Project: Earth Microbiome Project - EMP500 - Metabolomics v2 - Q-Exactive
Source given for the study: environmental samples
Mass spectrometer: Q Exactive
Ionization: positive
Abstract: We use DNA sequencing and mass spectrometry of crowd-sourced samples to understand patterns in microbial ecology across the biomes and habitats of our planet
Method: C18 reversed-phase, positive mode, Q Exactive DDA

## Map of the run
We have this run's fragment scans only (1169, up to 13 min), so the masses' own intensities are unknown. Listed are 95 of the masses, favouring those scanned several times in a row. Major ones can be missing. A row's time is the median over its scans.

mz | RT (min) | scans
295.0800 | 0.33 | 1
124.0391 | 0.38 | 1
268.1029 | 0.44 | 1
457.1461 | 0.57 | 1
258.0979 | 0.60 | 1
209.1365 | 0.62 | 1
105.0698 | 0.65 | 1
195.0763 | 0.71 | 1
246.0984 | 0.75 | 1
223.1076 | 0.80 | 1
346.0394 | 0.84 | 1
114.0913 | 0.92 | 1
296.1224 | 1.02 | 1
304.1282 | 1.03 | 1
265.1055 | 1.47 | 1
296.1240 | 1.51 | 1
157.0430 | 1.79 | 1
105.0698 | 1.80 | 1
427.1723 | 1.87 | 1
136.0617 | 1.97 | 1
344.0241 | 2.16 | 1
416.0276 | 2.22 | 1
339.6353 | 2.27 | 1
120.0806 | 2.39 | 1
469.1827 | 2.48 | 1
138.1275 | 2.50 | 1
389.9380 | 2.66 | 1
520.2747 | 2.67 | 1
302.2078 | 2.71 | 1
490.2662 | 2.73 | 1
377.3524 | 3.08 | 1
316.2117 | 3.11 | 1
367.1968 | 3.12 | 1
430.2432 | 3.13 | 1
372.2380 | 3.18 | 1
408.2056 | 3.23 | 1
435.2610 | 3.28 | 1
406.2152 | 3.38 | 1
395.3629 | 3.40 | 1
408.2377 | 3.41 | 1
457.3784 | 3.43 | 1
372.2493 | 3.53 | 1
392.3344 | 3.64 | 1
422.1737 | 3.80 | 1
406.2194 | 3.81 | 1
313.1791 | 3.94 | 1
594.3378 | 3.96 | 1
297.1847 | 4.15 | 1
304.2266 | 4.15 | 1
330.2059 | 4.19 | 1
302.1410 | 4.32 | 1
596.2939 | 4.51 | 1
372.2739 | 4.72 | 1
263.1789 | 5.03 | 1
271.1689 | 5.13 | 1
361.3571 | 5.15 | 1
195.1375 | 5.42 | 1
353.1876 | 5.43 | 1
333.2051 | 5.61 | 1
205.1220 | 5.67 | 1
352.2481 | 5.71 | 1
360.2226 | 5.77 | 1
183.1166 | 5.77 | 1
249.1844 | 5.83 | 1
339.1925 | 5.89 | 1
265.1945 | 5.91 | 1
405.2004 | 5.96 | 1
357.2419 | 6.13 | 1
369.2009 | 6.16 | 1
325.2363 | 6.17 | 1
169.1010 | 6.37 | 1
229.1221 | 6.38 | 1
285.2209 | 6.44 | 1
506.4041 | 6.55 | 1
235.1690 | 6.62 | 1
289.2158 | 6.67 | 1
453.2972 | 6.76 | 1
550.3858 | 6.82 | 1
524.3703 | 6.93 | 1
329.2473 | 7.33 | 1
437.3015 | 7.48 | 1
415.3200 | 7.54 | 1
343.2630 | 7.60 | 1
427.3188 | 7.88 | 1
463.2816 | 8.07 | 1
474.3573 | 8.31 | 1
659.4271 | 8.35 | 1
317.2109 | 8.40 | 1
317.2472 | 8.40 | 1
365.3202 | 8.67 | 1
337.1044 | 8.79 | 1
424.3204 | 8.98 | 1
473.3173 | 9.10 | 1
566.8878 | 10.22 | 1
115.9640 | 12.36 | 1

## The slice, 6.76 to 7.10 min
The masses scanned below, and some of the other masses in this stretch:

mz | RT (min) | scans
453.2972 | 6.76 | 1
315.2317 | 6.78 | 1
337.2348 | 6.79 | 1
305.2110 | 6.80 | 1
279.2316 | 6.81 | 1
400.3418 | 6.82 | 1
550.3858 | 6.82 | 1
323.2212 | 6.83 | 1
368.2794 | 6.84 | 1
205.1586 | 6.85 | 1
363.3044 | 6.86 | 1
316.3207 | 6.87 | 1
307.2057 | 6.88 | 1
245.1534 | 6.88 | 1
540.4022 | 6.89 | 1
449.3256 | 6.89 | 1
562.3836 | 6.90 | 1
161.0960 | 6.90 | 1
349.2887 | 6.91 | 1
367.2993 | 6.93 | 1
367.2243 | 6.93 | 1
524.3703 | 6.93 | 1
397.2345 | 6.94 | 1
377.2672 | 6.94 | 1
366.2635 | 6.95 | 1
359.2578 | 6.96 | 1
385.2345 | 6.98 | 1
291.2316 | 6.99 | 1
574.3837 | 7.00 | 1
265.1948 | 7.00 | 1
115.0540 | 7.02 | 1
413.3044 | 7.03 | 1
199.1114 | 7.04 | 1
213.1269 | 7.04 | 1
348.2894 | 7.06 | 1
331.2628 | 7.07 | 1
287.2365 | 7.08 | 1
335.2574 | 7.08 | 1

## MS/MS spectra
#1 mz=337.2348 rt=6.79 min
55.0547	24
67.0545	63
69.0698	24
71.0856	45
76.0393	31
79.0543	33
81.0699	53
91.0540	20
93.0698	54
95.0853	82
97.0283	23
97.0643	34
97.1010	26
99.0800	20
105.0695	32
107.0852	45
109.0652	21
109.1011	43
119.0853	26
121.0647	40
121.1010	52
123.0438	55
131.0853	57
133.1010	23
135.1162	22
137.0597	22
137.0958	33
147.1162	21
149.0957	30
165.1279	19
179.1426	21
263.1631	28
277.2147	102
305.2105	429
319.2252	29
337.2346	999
Ion formula probably C18H34NaO4+. This ion alone may not settle the call.

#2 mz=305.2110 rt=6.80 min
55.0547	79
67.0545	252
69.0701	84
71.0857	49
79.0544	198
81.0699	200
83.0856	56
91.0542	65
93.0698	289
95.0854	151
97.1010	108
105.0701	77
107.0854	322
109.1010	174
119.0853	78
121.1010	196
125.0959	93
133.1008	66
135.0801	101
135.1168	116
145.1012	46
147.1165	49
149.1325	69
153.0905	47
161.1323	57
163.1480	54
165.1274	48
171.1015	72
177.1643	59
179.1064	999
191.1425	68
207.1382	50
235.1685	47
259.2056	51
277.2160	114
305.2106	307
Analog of FA 18:4; mass difference +27.9949, +CO. Ion C19H29O3+, neutral C19H28O3. The link is tentative.
Peak assignments: 305.2106 precursor; 277.2160 C18H29O2+ (loss of CO); 259.2056 C18H27O+ (loss of CH2O2); 207.1382 C13H19O2+ (loss of C6H10O); 191.1425 C13H19O+ (loss of C6H10O2); 179.1064 C11H15O2+ (loss of C8H14O); 165.1274 C11H17O+ (loss of C8H12O2); 163.1480 C12H19+ (loss of C7H10O3); 161.1323 C12H17+ (loss of C7H12O3); 149.1325 C11H17+ (loss of C8H12O3); 147.1165 C11H15+ (loss of C8H14O3); 145.1012 C11H13+ (loss of C8H16O3); 135.1168 C10H15+ (loss of C9H14O3); 135.0801 C9H11O+ (loss of C10H18O2); 133.1008 C10H13+ (loss of C9H16O3); 125.0959 C8H13O+ (loss of C11H16O2); 121.1010 C9H13+ (loss of C10H16O3); 119.0853 C9H11+ (loss of C10H18O3); 109.1010 C8H13+ (loss of C11H16O3); 107.0854 C8H11+ (loss of C11H18O3); 105.0701 C8H9+; 97.1010 C7H13+; 95.0854 C7H11+; 93.0698 C7H9+; 91.0542 C7H7+; 83.0856 C6H11+; 81.0699 C6H9+; 79.0544 C6H7+; 71.0857 C5H11+; 69.0701 C5H9+; 67.0545 C5H7+; 55.0547 C4H7+

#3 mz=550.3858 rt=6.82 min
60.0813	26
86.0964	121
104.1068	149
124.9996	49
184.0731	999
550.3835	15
Lipid: LPC 20:1 (C28H56NO7P, [M+H]+). The chain is known only by its carbons and double bonds.
Peak assignments: 550.3835 precursor; 184.0731 C5H15NO4P+; 124.9996 C2H6O4P+; 104.1068 C5H14NO+; 86.0964 C5H12N+

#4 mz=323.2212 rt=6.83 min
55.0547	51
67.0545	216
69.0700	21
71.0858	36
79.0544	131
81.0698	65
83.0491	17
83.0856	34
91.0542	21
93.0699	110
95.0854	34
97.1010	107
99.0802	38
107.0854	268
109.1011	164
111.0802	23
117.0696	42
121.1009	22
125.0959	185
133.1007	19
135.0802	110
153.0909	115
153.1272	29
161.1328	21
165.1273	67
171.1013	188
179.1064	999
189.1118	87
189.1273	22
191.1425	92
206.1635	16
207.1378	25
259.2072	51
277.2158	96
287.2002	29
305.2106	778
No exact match. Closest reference: FA 18:4;O ([M+H]+ 293.2111), shifted by +30.0106 (+CH2O). Ion C19H31O4+, neutral C19H30O4. The formula is firmer than the structure.
Peak assignments: 305.2106 C19H29O3+ (loss of H2O); 287.2002 C19H27O2+ (loss of 2 H2O); 207.1378 C13H19O2+ (loss of C6H12O2); 191.1425 C13H19O+ (loss of C6H12O3); 189.1273 C13H17O+ (loss of C6H14O3); 179.1064 C11H15O2+ (loss of C8H16O2); 165.1273 C11H17O+ (loss of C8H14O3); 161.1328 C12H17+ (loss of C7H14O4); 153.1272 C10H17O+ (loss of C9H14O3); 153.0909 C9H13O2+ (loss of C10H18O2); 135.0802 C9H11O+ (loss of C10H20O3); 133.1007 C10H13+ (loss of C9H18O4); 125.0959 C8H13O+ (loss of C11H18O3); 121.1009 C9H13+; 117.0696 C9H9+; 111.0802 C7H11O+; 109.1011 C8H13+; 107.0854 C8H11+; 99.0802 C6H11O+; 97.1010 C7H13+; 95.0854 C7H11+; 93.0699 C7H9+; 91.0542 C7H7+; 83.0856 C6H11+; 83.0491 C5H7O+; 81.0698 C6H9+; 79.0544 C6H7+; 69.0700 C5H9+; 67.0545 C5H7+; 55.0547 C4H7+

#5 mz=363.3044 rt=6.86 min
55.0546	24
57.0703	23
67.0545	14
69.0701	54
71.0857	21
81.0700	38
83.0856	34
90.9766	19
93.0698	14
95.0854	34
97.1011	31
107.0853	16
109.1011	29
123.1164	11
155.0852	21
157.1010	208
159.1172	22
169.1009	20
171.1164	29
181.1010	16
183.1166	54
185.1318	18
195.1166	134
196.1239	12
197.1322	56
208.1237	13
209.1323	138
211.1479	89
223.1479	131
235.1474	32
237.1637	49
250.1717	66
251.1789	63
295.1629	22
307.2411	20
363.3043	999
Composition C27H39+; not identified further. (p = 0.91).
Peak assignments: 363.3043 precursor; 307.2411 C23H31+ (loss of C4H8); 251.1789 C19H23+ (loss of C8H16); 250.1717 C19H22+•; 237.1637 C18H21+ (loss of C9H18); 235.1474 C18H19+ (loss of C9H20); 223.1479 C17H19+ (loss of C10H20); 211.1479 C16H19+ (loss of C11H20); 209.1323 C16H17+ (loss of C11H22); 197.1322 C15H17+ (loss of C12H22); 195.1166 C15H15+ (loss of C12H24); 185.1318 C14H17+ (loss of C13H22); 183.1166 C14H15+ (loss of C13H24); 181.1010 C14H13+ (loss of C13H26); 171.1164 C13H15+ (loss of C14H24); 169.1009 C13H13+ (loss of C14H26); 159.1172 C12H15+; 157.1010 C12H13+; 155.0852 C12H11+; 123.1164 C9H15+; 109.1011 C8H13+; 107.0853 C8H11+; 97.1011 C7H13+; 95.0854 C7H11+; 93.0698 C7H9+; 83.0856 C6H11+; 81.0700 C6H9+; 71.0857 C5H11+; 69.0701 C5H9+; 67.0545 C5H7+; 57.0703 C4H9+; 55.0546 C4H7+

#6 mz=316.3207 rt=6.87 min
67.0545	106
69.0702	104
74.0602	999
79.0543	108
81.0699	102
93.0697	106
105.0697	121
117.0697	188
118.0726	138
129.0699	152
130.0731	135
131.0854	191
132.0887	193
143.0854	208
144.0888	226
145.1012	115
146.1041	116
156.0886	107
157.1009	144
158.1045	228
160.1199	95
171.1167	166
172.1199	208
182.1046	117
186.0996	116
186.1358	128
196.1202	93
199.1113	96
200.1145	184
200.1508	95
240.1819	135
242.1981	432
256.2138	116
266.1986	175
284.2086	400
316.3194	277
Composition C19H42NO2+; not identified further. This scan alone may not settle the call.

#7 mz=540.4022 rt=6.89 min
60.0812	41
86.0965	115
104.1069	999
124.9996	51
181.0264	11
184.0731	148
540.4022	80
Composition C27H59NO7P+; not identified further. (p = 1.00).
Peak assignments: 540.4022 precursor; 184.0731 C5H15NO4P+; 124.9996 C2H6O4P+; 104.1069 C5H14NO+; 86.0965 C5H12N+; 60.0812 C3H10N+

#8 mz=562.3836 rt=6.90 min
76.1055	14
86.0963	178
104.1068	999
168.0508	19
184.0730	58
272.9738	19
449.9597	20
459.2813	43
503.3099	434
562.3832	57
Ion C27H58NNaO7P+, likely [M+Na]+ of C27H58NO7P; structure open. (p = 0.98). Likely class: Glycerophospholipids.
Peak assignments: 562.3832 precursor; 503.3099 C24H49NaO7P+ (loss of C3H9N); 104.1068 C5H14NO+; 86.0963 C5H12N+

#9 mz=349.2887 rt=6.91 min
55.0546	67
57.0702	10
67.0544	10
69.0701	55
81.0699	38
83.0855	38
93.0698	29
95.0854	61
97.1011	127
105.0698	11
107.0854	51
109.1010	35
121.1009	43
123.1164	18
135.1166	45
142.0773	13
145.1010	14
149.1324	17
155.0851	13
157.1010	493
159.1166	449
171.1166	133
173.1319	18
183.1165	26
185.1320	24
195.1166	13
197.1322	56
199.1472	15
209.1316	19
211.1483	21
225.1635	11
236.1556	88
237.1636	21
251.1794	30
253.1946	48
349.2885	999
Composition C26H37+; not identified further. Possibly formed in the source. (p = 0.92).
Peak assignments: 349.2885 precursor; 253.1946 C19H25+ (loss of C7H12); 251.1794 C19H23+ (loss of C7H14); 237.1636 C18H21+ (loss of C8H16); 236.1556 C18H20+•; 211.1483 C16H19+ (loss of C10H18); 197.1322 C15H17+ (loss of C11H20); 185.1320 C14H17+ (loss of C12H20); 183.1165 C14H15+ (loss of C12H22); 171.1166 C13H15+ (loss of C13H22); 159.1166 C12H15+ (loss of C14H22); 157.1010 C12H13+ (loss of C14H24); 135.1166 C10H15+; 121.1009 C9H13+; 109.1010 C8H13+; 107.0854 C8H11+; 97.1011 C7H13+; 95.0854 C7H11+; 93.0698 C7H9+; 83.0855 C6H11+; 81.0699 C6H9+; 69.0701 C5H9+; 55.0546 C4H7+

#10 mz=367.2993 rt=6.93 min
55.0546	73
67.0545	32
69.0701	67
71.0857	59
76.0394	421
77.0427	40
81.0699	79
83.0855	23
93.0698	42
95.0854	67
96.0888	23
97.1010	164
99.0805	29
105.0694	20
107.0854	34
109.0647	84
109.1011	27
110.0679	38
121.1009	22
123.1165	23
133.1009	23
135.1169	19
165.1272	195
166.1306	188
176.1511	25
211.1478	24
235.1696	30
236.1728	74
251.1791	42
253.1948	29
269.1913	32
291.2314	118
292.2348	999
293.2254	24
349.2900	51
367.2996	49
Ion formula probably C26H39O+. This scan alone may not settle the call. Much of the strong signal is not assigned to this ion.

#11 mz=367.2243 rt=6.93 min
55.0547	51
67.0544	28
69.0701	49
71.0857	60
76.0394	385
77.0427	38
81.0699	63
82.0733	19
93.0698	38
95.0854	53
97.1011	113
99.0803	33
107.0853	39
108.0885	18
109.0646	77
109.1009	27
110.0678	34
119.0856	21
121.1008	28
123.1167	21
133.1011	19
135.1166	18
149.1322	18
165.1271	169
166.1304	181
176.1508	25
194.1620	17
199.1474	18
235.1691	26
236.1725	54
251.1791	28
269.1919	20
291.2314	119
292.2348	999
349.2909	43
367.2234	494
Ion formula probably C22H32NaO3+. This ion alone may not settle the call. Much of the strong signal is not assigned to this ion.

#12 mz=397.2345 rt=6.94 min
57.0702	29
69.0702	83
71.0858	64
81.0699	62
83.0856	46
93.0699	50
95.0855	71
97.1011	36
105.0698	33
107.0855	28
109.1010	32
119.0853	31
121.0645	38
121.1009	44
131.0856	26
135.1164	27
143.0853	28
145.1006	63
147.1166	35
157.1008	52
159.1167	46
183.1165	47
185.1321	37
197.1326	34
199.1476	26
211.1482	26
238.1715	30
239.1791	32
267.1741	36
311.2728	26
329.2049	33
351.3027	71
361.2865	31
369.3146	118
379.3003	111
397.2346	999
Ion formula probably C23H34NaO4+. This ion alone may not settle the call. (p = 0.73).
Peak assignments: 397.2346 precursor; 267.1741 C19H23O+; 239.1791 C18H23+ (loss of C5H11NaO4); 238.1715 C18H22+•; 211.1482 C16H19+ (loss of C7H15NaO4); 199.1476 C15H19+ (loss of C8H15NaO4); 197.1326 C15H17+; 185.1321 C14H17+; 183.1165 C14H15+; 159.1167 C12H15+; 157.1008 C12H13+; 147.1166 C11H15+; 145.1006 C11H13+; 143.0853 C11H11+; 135.1164 C10H15+; 131.0856 C10H11+; 121.1009 C9H13+; 121.0645 C8H9O+; 119.0853 C9H11+; 109.1010 C8H13+; 107.0855 C8H11+; 105.0698 C8H9+; 97.1011 C7H13+; 95.0855 C7H11+; 93.0699 C7H9+; 83.0856 C6H11+; 81.0699 C6H9+; 71.0858 C5H11+; 69.0702 C5H9+; 57.0702 C4H9+

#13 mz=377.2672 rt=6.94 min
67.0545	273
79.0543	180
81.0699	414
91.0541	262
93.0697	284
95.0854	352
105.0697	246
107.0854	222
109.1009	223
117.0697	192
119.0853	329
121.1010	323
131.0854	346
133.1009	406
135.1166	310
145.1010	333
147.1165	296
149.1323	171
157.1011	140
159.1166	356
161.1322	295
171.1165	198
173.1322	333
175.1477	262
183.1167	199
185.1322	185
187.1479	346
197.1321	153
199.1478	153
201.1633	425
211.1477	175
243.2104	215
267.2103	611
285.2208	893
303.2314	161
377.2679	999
Probably MG 20:5, C23H36O4, as [M+H]+. (p = 0.81).
Peak assignments: 377.2679 precursor; 303.2314 C20H31O2+ (loss of C3H6O2); 285.2208 C20H29O+ (loss of C3H8O3); 267.2103 C20H27+; 243.2104 C18H27+ (loss of C5H10O4); 201.1633 C15H21+ (loss of C8H16O4); 199.1478 C15H19+ (loss of C8H18O4); 197.1321 C15H17+; 187.1479 C14H19+ (loss of C9H18O4); 185.1322 C14H17+ (loss of C9H20O4); 183.1167 C14H15+; 175.1477 C13H19+; 173.1322 C13H17+; 171.1165 C13H15+; 161.1322 C12H17+; 159.1166 C12H15+; 157.1011 C12H13+; 149.1323 C11H17+; 147.1165 C11H15+; 145.1010 C11H13+; 135.1166 C10H15+; 133.1009 C10H13+; 131.0854 C10H11+; 121.1010 C9H13+; 119.0853 C9H11+; 117.0697 C9H9+; 109.1009 C8H13+; 107.0854 C8H11+; 105.0697 C8H9+; 95.0854 C7H11+; 93.0697 C7H9+; 91.0541 C7H7+; 81.0699 C6H9+; 79.0543 C6H7+; 67.0545 C5H7+

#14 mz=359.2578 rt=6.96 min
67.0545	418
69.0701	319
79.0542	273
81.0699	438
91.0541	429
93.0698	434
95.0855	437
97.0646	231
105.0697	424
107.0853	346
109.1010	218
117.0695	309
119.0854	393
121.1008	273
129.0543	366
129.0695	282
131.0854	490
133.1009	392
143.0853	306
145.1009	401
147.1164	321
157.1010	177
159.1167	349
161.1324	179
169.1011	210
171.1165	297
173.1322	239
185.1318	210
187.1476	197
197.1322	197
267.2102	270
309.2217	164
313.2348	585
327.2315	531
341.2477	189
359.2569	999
Comes out with scan 13, and the two masses fit one molecule, C23H36O4, as [M+H]+ there and [M+H-H2O]+ here. So this ion is probably C23H35O3+.
Peak assignments: 359.2569 precursor; 341.2477 C23H33O2+ (loss of H2O); 327.2315 C22H31O2+ (loss of CH4O); 309.2217 C22H29O+; 267.2102 C20H27+ (loss of C3H8O3); 197.1322 C15H17+ (loss of C8H18O3); 187.1476 C14H19+ (loss of C9H16O3); 185.1318 C14H17+ (loss of C9H18O3); 173.1322 C13H17+ (loss of C10H18O3); 171.1165 C13H15+ (loss of C10H20O3); 169.1011 C13H13+ (loss of C10H22O3); 161.1324 C12H17+ (loss of C11H18O3); 159.1167 C12H15+; 157.1010 C12H13+; 147.1164 C11H15+; 145.1009 C11H13+; 143.0853 C11H11+; 133.1009 C10H13+; 131.0854 C10H11+; 129.0695 C10H9+; 129.0543 C6H9O3+; 121.1008 C9H13+; 119.0854 C9H11+; 117.0695 C9H9+; 109.1010 C8H13+; 107.0853 C8H11+; 105.0697 C8H9+; 97.0646 C6H9O+; 95.0855 C7H11+; 93.0698 C7H9+; 91.0541 C7H7+; 81.0699 C6H9+; 79.0542 C6H7+; 69.0701 C5H9+; 67.0545 C5H7+

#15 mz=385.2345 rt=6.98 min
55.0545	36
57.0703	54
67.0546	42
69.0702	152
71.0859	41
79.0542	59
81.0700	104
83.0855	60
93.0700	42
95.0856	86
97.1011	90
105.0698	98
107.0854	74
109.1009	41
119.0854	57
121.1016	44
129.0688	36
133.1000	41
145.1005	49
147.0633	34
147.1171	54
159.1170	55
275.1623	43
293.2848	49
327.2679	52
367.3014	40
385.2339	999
Ion formula probably C22H34NaO4+. (p = 0.82).
Peak assignments: 385.2339 precursor; 275.1623 C15H24NaO3+ (loss of C7H10O); 159.1170 C12H15+; 147.1171 C11H15+; 145.1005 C11H13+; 133.1000 C10H13+; 129.0688 C10H9+; 121.1016 C9H13+; 119.0854 C9H11+; 109.1009 C8H13+; 107.0854 C8H11+; 105.0698 C8H9+; 97.1011 C7H13+; 95.0856 C7H11+; 93.0700 C7H9+; 83.0855 C6H11+; 81.0700 C6H9+; 79.0542 C6H7+; 71.0859 C5H11+; 69.0702 C5H9+; 67.0546 C5H7+; 57.0703 C4H9+; 55.0545 C4H7+

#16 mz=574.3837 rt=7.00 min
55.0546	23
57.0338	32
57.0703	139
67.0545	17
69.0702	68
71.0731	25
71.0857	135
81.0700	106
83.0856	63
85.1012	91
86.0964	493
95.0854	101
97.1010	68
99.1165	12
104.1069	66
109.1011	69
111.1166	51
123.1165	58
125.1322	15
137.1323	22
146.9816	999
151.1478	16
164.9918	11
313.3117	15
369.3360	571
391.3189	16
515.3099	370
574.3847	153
Ion C28H58NNaO7P+, likely [M+Na]+ of C28H58NO7P; structure open. (p = 0.97). Likely class: Glycerophospholipids.
Structure candidates for C28H58NO7P [M+Na]+, most likely first: CC(C)CCCCCCCCCCCCCC(C)CC(=O)OCC(O)COP(=O)([O-])OCC[N+](C)(C)C: 18%; CCCCCCCCCCCCCCCCOC(C)(C)C(COP(=O)([O-])OCC[N+](C)(C)C)OC(C)=O: 7%; something else: 75%
Peak assignments: 574.3847 precursor; 515.3099 C25H49NaO7P+ (loss of C3H9N); 369.3360 C23H45O3+; 146.9816 C2H5NaO4P+; 123.1165 C9H15+; 111.1166 C8H15+; 109.1011 C8H13+; 104.1069 C5H14NO+; 97.1010 C7H13+; 95.0854 C7H11+; 86.0964 C5H12N+; 85.1012 C6H13+; 83.0856 C6H11+; 81.0700 C6H9+; 71.0857 C5H11+; 69.0702 C5H9+; 57.0703 C4H9+

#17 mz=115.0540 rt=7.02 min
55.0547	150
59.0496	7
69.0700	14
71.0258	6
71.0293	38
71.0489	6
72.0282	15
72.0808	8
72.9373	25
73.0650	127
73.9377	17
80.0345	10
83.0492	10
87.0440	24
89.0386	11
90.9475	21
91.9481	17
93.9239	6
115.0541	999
Ion formula probably C9H7+.

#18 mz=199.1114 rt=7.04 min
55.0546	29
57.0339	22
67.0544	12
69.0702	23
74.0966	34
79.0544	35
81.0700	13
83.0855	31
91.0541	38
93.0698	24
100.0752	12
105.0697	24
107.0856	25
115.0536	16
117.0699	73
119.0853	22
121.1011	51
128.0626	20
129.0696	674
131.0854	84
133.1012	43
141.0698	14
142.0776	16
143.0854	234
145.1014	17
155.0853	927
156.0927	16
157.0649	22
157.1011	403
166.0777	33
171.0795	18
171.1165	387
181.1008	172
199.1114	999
Composition C14H15O+; not identified further. (p = 1.00).
Peak assignments: 199.1114 precursor; 181.1008 C14H13+ (loss of H2O); 171.1165 C13H15+ (loss of CO); 157.1011 C12H13+ (loss of C2H2O); 155.0853 C12H11+ (loss of C2H4O); 143.0854 C11H11+ (loss of C3H4O); 133.1012 C10H13+ (loss of C4H2O); 131.0854 C10H11+ (loss of C4H4O); 129.0696 C10H9+ (loss of C4H6O); 117.0699 C9H9+ (loss of C5H6O); 91.0541 C7H7+ (loss of C7H8O)

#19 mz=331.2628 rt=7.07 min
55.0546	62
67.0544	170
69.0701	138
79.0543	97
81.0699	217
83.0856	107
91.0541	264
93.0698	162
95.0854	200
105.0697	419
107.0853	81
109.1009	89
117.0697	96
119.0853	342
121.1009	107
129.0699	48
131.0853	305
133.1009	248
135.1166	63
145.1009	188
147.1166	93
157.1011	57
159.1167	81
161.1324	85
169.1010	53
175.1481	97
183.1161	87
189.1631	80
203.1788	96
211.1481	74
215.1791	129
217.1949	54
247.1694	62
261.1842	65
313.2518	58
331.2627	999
Ion C22H35O2+, likely [M+H]+ of C22H34O2; structure open. (p = 0.81). Likely class: Fatty Acyls.
Peak assignments: 331.2627 precursor; 313.2518 C22H33O+ (loss of H2O); 261.1842 C17H25O2+ (loss of C5H10); 247.1694 C16H23O2+ (loss of C6H12); 217.1949 C16H25+ (loss of C6H10O2); 215.1791 C16H23+ (loss of C6H12O2); 203.1788 C15H23+ (loss of C7H12O2); 189.1631 C14H21+ (loss of C8H14O2); 175.1481 C13H19+ (loss of C9H16O2); 169.1010 C13H13+; 161.1324 C12H17+ (loss of C10H18O2); 159.1167 C12H15+ (loss of C10H20O2); 157.1011 C12H13+ (loss of C10H22O2); 147.1166 C11H15+ (loss of C11H20O2); 145.1009 C11H13+ (loss of C11H22O2); 135.1166 C10H15+ (loss of C12H20O2); 133.1009 C10H13+ (loss of C12H22O2); 131.0853 C10H11+; 129.0699 C10H9+; 121.1009 C9H13+; 119.0853 C9H11+; 117.0697 C9H9+; 109.1009 C8H13+; 107.0853 C8H11+; 105.0697 C8H9+; 95.0854 C7H11+; 93.0698 C7H9+; 91.0541 C7H7+; 83.0856 C6H11+; 81.0699 C6H9+; 79.0543 C6H7+; 69.0701 C5H9+; 67.0544 C5H7+; 55.0546 C4H7+

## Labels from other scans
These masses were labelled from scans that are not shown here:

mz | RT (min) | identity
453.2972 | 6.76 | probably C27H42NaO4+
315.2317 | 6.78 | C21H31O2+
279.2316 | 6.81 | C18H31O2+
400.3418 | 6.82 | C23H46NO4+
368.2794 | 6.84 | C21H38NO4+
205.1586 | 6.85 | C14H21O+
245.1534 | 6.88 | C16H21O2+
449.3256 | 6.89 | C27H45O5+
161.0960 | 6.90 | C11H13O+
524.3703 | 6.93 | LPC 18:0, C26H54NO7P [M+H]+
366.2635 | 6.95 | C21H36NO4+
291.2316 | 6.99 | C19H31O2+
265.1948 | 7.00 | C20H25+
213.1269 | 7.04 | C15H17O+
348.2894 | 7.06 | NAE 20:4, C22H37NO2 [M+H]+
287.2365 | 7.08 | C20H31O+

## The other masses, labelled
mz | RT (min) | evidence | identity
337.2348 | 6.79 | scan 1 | tentatively C18H34NaO4+
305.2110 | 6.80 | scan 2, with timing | probably [M+H-H2O]+ of the molecule that gives 323.2212 (C19H30O4)
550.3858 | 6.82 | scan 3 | LPC 20:1, C28H56NO7P [M+H]+
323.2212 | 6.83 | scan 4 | probably C19H30O4 [M+H]+
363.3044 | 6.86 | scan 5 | C27H39+
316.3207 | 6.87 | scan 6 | probably C19H42NO2+
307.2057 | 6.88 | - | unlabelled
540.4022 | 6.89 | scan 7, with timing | probably [M+H]+ of the molecule that gives 562.3836 (C27H58NO7P)
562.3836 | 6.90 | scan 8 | probably C27H58NO7P [M+Na]+
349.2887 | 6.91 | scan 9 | probably C26H37+
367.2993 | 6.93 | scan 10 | tentatively C26H39O+ (the spectrum may be mixed)
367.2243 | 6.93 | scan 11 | tentatively C22H32NaO3+ (the spectrum may be mixed)
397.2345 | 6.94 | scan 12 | tentatively C23H34NaO4+
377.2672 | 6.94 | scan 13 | likely MG 20:5, C23H36O4 [M+H]+
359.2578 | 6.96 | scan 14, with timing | probably [M+H-H2O]+ of the molecule that gives 377.2672 (likely MG 20:5)
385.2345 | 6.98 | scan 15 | tentatively C22H34NaO4+
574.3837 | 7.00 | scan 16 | probably C28H58NO7P [M+Na]+
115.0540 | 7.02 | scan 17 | tentatively C9H7+
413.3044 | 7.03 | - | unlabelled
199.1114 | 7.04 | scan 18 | C14H15O+
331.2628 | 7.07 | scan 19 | probably C22H34O2 [M+H]+
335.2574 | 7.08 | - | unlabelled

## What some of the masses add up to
- At 6.83 min, 2 masses probably come from one molecule, C19H30O4: 323.2212 [M+H]+ and 305.2110 [M+H-H2O]+.
- At 6.90 min, 2 masses probably come from one molecule, C27H58NO7P: 562.3836 [M+Na]+ and 540.4022 [M+H]+.
- At 6.94 min, 2 masses probably come from one molecule, likely MG 20:5 (C23H36O4): 377.2672 [M+H]+ and 359.2578 [M+H-H2O]+.